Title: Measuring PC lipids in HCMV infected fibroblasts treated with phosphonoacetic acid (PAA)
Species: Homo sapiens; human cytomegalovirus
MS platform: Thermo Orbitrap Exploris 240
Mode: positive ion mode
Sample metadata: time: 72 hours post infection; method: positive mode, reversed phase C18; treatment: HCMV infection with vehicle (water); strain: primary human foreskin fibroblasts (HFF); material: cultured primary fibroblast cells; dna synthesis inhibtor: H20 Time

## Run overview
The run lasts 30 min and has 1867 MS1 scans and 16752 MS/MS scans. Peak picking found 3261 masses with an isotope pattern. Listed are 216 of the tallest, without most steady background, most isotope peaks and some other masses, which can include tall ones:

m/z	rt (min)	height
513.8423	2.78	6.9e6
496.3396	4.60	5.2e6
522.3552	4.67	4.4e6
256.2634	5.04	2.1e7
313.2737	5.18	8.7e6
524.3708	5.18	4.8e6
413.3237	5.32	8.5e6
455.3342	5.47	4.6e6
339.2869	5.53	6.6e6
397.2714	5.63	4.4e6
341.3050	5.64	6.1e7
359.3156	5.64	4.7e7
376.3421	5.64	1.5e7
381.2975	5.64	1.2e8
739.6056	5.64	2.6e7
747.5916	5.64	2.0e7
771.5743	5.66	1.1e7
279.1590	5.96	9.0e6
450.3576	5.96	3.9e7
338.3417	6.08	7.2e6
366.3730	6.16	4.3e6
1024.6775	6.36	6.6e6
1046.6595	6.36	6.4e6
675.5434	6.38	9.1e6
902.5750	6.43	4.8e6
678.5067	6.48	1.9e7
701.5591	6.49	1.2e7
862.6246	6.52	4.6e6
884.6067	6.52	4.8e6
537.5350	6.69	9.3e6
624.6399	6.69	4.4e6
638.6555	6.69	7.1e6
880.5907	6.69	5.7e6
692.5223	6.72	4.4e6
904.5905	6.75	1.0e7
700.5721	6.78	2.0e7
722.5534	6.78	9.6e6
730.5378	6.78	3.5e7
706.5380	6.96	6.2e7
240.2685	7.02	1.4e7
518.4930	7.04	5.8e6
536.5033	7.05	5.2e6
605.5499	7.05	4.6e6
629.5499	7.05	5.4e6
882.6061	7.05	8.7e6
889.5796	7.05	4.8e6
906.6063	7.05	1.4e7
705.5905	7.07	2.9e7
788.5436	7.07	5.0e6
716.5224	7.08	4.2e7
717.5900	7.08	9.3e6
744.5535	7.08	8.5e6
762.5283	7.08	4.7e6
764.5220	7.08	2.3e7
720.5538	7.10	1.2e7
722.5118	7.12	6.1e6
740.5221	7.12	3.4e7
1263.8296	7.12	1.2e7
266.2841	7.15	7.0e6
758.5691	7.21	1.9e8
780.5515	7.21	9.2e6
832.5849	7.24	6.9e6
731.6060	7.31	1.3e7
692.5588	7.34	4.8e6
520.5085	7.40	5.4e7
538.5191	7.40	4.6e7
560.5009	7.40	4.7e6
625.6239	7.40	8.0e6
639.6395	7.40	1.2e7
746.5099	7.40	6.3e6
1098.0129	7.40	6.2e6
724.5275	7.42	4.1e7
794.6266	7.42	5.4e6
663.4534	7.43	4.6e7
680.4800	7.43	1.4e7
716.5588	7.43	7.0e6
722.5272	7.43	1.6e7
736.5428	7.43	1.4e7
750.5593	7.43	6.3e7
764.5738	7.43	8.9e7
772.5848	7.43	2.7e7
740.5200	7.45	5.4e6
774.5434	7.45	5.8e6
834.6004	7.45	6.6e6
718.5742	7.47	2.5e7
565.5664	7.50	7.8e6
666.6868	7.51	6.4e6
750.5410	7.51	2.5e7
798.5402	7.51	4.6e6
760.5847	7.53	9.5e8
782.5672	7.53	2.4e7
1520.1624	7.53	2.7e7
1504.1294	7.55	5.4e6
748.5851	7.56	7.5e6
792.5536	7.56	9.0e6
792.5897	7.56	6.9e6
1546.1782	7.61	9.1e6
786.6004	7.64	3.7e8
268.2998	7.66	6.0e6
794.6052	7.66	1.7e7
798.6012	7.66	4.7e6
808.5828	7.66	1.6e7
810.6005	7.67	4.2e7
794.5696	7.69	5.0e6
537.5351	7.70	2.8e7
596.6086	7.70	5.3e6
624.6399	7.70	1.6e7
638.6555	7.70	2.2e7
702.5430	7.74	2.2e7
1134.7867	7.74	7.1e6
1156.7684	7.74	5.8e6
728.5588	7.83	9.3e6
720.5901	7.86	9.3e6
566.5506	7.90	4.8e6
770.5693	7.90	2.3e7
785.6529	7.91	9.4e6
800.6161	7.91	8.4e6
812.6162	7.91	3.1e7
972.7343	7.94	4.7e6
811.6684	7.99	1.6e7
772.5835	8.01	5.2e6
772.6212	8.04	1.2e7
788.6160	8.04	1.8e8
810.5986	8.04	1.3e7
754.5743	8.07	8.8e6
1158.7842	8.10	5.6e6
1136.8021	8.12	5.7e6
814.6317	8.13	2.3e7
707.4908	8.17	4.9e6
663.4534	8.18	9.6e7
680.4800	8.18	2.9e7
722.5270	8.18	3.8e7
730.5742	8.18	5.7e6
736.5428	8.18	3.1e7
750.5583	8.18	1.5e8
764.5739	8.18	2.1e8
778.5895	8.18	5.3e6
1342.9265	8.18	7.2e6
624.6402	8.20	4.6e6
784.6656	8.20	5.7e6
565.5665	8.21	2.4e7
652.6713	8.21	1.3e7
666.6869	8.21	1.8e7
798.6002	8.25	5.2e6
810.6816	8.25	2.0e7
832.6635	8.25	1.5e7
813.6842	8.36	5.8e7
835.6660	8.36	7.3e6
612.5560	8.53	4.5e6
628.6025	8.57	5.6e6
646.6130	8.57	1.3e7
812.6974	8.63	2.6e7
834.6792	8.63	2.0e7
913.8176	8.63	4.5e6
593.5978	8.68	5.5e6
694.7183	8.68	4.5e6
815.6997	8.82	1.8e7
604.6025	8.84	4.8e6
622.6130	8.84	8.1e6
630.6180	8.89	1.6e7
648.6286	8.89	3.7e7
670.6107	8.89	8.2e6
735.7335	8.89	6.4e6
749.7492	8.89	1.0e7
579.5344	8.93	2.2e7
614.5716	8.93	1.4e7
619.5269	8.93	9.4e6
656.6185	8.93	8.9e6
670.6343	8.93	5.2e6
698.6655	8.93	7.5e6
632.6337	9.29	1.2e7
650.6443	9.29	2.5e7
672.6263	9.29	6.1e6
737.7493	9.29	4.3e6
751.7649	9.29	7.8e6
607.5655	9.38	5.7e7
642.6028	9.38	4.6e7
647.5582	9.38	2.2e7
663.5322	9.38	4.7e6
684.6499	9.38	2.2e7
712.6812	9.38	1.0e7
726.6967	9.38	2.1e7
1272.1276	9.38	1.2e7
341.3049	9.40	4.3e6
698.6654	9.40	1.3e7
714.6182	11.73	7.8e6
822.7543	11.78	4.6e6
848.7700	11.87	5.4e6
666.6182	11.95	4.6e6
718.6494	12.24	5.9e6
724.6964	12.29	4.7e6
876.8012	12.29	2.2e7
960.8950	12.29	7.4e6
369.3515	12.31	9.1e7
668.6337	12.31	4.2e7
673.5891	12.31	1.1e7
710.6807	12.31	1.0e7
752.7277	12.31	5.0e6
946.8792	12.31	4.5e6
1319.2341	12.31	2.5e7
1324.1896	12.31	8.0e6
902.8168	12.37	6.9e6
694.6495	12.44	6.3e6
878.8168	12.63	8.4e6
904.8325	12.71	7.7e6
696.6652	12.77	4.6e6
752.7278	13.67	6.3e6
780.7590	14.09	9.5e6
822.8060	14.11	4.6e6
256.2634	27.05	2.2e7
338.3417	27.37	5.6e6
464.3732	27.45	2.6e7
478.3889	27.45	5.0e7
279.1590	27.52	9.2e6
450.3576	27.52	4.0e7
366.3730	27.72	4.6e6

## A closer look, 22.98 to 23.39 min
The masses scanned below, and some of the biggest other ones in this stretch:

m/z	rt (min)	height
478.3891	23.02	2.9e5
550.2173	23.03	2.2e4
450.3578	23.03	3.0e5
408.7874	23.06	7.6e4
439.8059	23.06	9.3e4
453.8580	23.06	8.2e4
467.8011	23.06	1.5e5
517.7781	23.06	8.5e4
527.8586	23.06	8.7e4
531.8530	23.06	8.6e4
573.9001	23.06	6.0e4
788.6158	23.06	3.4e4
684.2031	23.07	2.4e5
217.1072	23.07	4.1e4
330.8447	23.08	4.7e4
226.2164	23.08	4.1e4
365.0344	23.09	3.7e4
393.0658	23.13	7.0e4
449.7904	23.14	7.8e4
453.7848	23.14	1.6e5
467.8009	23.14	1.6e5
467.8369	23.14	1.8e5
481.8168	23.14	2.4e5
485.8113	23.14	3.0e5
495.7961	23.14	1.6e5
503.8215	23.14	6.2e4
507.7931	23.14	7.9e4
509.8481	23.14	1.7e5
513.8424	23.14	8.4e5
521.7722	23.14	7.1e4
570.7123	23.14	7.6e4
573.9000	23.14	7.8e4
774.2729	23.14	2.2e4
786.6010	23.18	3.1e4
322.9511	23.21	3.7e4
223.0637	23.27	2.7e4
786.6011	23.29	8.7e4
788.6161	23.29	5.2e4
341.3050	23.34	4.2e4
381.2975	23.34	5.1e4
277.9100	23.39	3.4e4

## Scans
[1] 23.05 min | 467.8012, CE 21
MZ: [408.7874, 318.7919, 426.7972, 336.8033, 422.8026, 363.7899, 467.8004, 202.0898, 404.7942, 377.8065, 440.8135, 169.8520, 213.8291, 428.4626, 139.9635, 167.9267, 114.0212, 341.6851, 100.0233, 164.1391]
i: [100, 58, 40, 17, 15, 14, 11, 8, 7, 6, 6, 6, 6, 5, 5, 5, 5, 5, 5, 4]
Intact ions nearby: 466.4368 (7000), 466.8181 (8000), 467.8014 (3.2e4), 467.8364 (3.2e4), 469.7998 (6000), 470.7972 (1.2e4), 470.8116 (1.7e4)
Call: Likely inorganic or metal-containing ion. The spectrum may be mixed.

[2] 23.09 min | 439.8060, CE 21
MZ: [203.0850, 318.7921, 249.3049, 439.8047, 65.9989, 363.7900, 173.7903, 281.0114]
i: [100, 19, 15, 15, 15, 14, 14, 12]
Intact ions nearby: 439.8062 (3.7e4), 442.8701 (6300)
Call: Likely inorganic or metal-containing ion. A better scan would help confirm this.

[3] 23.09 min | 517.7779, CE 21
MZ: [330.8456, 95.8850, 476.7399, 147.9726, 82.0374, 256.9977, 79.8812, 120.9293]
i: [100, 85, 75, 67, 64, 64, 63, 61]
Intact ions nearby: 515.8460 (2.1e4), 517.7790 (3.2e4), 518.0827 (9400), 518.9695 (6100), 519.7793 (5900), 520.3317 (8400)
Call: Likely inorganic or metal-containing ion.

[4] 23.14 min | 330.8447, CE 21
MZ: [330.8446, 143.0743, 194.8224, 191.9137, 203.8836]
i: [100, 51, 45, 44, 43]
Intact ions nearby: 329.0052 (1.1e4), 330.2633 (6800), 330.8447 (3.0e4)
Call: Likely inorganic or metal-containing ion.

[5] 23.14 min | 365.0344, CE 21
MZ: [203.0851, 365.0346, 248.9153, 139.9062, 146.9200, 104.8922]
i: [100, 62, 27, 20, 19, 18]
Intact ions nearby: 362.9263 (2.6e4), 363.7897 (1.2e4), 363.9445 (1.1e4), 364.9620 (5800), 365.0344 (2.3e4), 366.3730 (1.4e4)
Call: Likely inorganic or metal-containing ion.

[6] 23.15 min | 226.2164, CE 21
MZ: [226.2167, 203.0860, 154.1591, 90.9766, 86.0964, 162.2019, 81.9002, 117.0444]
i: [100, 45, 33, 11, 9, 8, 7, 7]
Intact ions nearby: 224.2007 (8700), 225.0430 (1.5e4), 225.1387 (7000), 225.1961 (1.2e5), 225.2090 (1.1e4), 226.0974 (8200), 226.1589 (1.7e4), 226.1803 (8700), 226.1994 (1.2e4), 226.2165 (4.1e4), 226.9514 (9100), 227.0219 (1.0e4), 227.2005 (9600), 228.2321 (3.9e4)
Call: Ion formula probably C14H28NO+. A better scan would help confirm this. The spectrum may be mixed.

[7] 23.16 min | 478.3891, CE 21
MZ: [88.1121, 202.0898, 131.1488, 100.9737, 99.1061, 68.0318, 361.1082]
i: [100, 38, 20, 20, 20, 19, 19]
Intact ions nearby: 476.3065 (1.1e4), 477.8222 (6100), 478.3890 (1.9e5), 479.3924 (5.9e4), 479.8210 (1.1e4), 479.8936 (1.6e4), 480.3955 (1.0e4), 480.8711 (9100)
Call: Ion formula probably C29H52NO4+. Some main peaks are unassigned, so the spectrum may be mixed.

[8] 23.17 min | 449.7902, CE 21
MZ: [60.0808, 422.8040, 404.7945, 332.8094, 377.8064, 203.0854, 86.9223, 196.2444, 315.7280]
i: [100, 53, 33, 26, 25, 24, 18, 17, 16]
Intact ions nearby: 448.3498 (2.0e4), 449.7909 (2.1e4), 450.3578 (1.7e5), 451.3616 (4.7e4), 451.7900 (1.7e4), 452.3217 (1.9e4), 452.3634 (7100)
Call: Likely inorganic or metal-containing ion. The spectrum may be mixed.

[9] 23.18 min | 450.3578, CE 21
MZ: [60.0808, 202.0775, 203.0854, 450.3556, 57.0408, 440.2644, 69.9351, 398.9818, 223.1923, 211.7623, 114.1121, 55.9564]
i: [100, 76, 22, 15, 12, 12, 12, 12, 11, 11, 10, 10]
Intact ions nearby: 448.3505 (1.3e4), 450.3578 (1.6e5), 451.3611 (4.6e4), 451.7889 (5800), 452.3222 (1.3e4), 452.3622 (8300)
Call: Ion formula probably C27H48NO4+. A better scan would help confirm this.

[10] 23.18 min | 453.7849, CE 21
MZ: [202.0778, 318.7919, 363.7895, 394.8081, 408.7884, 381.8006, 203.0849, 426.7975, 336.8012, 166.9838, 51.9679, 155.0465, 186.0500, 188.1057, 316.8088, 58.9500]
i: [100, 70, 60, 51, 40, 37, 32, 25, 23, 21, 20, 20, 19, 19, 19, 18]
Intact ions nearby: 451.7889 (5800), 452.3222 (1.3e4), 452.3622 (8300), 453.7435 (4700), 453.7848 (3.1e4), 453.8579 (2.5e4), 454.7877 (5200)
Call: Likely inorganic or metal-containing ion.

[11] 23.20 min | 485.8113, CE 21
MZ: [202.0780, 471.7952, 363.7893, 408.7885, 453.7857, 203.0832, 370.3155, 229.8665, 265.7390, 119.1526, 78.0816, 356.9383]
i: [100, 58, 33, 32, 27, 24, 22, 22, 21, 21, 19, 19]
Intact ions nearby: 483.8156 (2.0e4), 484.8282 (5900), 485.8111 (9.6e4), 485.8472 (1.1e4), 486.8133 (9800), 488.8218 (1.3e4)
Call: Likely inorganic or metal-containing ion. A better scan would help confirm this.

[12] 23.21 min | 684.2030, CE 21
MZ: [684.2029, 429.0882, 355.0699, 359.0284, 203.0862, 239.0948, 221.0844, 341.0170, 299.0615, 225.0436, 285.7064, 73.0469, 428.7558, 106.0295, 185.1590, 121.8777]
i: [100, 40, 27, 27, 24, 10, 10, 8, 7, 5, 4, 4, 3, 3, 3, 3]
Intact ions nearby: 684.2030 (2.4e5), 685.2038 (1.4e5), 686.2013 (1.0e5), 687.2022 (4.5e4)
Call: Likely siloxane background ion.

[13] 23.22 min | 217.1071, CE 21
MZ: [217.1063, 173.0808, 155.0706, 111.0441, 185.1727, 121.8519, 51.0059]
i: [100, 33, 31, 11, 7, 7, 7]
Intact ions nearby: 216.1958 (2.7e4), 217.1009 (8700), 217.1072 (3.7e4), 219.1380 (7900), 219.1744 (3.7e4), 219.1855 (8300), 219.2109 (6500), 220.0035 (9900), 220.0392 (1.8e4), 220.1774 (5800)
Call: Ion formula probably C10H17O5+. The call may need more than this one scan.
Structure candidates, most likely first:
  bis(2-hydroxyethyl) hexanedioate, O=C(CCCCC(=O)OCCO)OCCO as [M+H-H2O]+: 0.10
  Lactone G (AA-DEG), O=C1CCCCC(=O)OCCOCCO1 as [M+H]+: 0.10
  6-[2-(2-hydroxyethoxy)ethoxy]-6-oxohexanoic acid, O=C(O)CCCCC(=O)OCCOCCO as [M+H-H2O]+: 0.07
  something else: 0.73
Annotated peaks:
  217.1063 C10H17O5+ precursor
  173.0808 C8H13O4+ loss of C2H4O
  155.0706 C8H11O3+ loss of C2H6O2
  111.0441 C6H7O2+ loss of C4H10O3

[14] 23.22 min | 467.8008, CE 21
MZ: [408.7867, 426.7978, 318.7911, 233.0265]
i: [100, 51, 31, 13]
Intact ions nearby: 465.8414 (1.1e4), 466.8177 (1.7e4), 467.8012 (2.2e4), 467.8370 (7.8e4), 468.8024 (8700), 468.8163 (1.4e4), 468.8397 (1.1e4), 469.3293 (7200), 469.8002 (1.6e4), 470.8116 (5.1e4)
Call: Likely inorganic or metal-containing ion. The spectrum may be mixed.

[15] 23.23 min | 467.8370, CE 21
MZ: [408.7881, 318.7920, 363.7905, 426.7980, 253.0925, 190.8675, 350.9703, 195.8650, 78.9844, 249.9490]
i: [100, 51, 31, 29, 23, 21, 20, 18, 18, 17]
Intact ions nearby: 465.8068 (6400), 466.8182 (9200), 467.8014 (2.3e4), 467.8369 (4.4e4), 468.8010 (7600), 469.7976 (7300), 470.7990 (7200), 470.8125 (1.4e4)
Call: Likely inorganic or metal-containing ion.

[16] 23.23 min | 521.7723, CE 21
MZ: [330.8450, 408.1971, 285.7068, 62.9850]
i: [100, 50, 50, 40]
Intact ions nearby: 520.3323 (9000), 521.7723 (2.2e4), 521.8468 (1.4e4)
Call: Likely inorganic or metal-containing ion.

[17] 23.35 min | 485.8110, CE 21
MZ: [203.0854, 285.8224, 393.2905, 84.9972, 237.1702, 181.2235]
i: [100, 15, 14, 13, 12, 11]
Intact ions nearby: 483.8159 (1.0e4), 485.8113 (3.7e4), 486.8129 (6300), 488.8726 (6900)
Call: Likely inorganic or metal-containing ion. A better scan would help confirm this.

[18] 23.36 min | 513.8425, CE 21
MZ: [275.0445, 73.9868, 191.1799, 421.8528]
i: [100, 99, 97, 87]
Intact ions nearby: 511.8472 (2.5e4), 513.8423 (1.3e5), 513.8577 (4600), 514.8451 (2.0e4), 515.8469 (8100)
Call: Likely inorganic or metal-containing ion. A better scan would help confirm this.

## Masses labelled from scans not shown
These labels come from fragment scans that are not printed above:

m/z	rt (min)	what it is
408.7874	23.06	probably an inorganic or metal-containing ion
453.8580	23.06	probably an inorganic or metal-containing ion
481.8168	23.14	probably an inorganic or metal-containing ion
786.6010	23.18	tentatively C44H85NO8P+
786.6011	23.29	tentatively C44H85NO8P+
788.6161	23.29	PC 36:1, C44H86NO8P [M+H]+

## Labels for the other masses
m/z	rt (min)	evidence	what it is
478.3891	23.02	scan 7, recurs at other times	tentatively C29H52NO4+ (the spectrum may be mixed) (perhaps background, or a peak's tail)
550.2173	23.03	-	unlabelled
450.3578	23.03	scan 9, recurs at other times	tentatively C27H48NO4+ (perhaps background, or a peak's tail)
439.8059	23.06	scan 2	probably an inorganic or metal-containing ion
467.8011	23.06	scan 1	probably an inorganic or metal-containing ion
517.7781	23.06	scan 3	probably an inorganic or metal-containing ion
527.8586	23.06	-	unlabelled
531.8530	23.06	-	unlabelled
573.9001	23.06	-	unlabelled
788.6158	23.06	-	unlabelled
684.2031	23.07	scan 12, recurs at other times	probably a siloxane background ion (perhaps background, or a peak's tail)
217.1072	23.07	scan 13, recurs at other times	tentatively C10H17O5+ (perhaps background, or a peak's tail)
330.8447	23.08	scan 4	probably an inorganic or metal-containing ion
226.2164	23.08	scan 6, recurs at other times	tentatively C14H28NO+ (the spectrum may be mixed) (perhaps background, or a peak's tail)
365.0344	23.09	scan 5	probably an inorganic or metal-containing ion
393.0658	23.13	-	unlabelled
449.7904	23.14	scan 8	probably an inorganic or metal-containing ion
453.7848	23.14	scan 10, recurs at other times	probably an inorganic or metal-containing ion (perhaps background, or a peak's tail)
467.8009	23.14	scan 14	probably an inorganic or metal-containing ion
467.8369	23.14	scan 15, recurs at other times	probably an inorganic or metal-containing ion (perhaps background, or a peak's tail)
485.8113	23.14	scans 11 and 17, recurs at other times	probably an inorganic or metal-containing ion (perhaps background, or a peak's tail)
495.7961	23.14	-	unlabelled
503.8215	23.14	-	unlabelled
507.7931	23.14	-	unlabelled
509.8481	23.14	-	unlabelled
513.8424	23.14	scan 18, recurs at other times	probably an inorganic or metal-containing ion (perhaps background, or a peak's tail)
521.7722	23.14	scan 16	probably an inorganic or metal-containing ion
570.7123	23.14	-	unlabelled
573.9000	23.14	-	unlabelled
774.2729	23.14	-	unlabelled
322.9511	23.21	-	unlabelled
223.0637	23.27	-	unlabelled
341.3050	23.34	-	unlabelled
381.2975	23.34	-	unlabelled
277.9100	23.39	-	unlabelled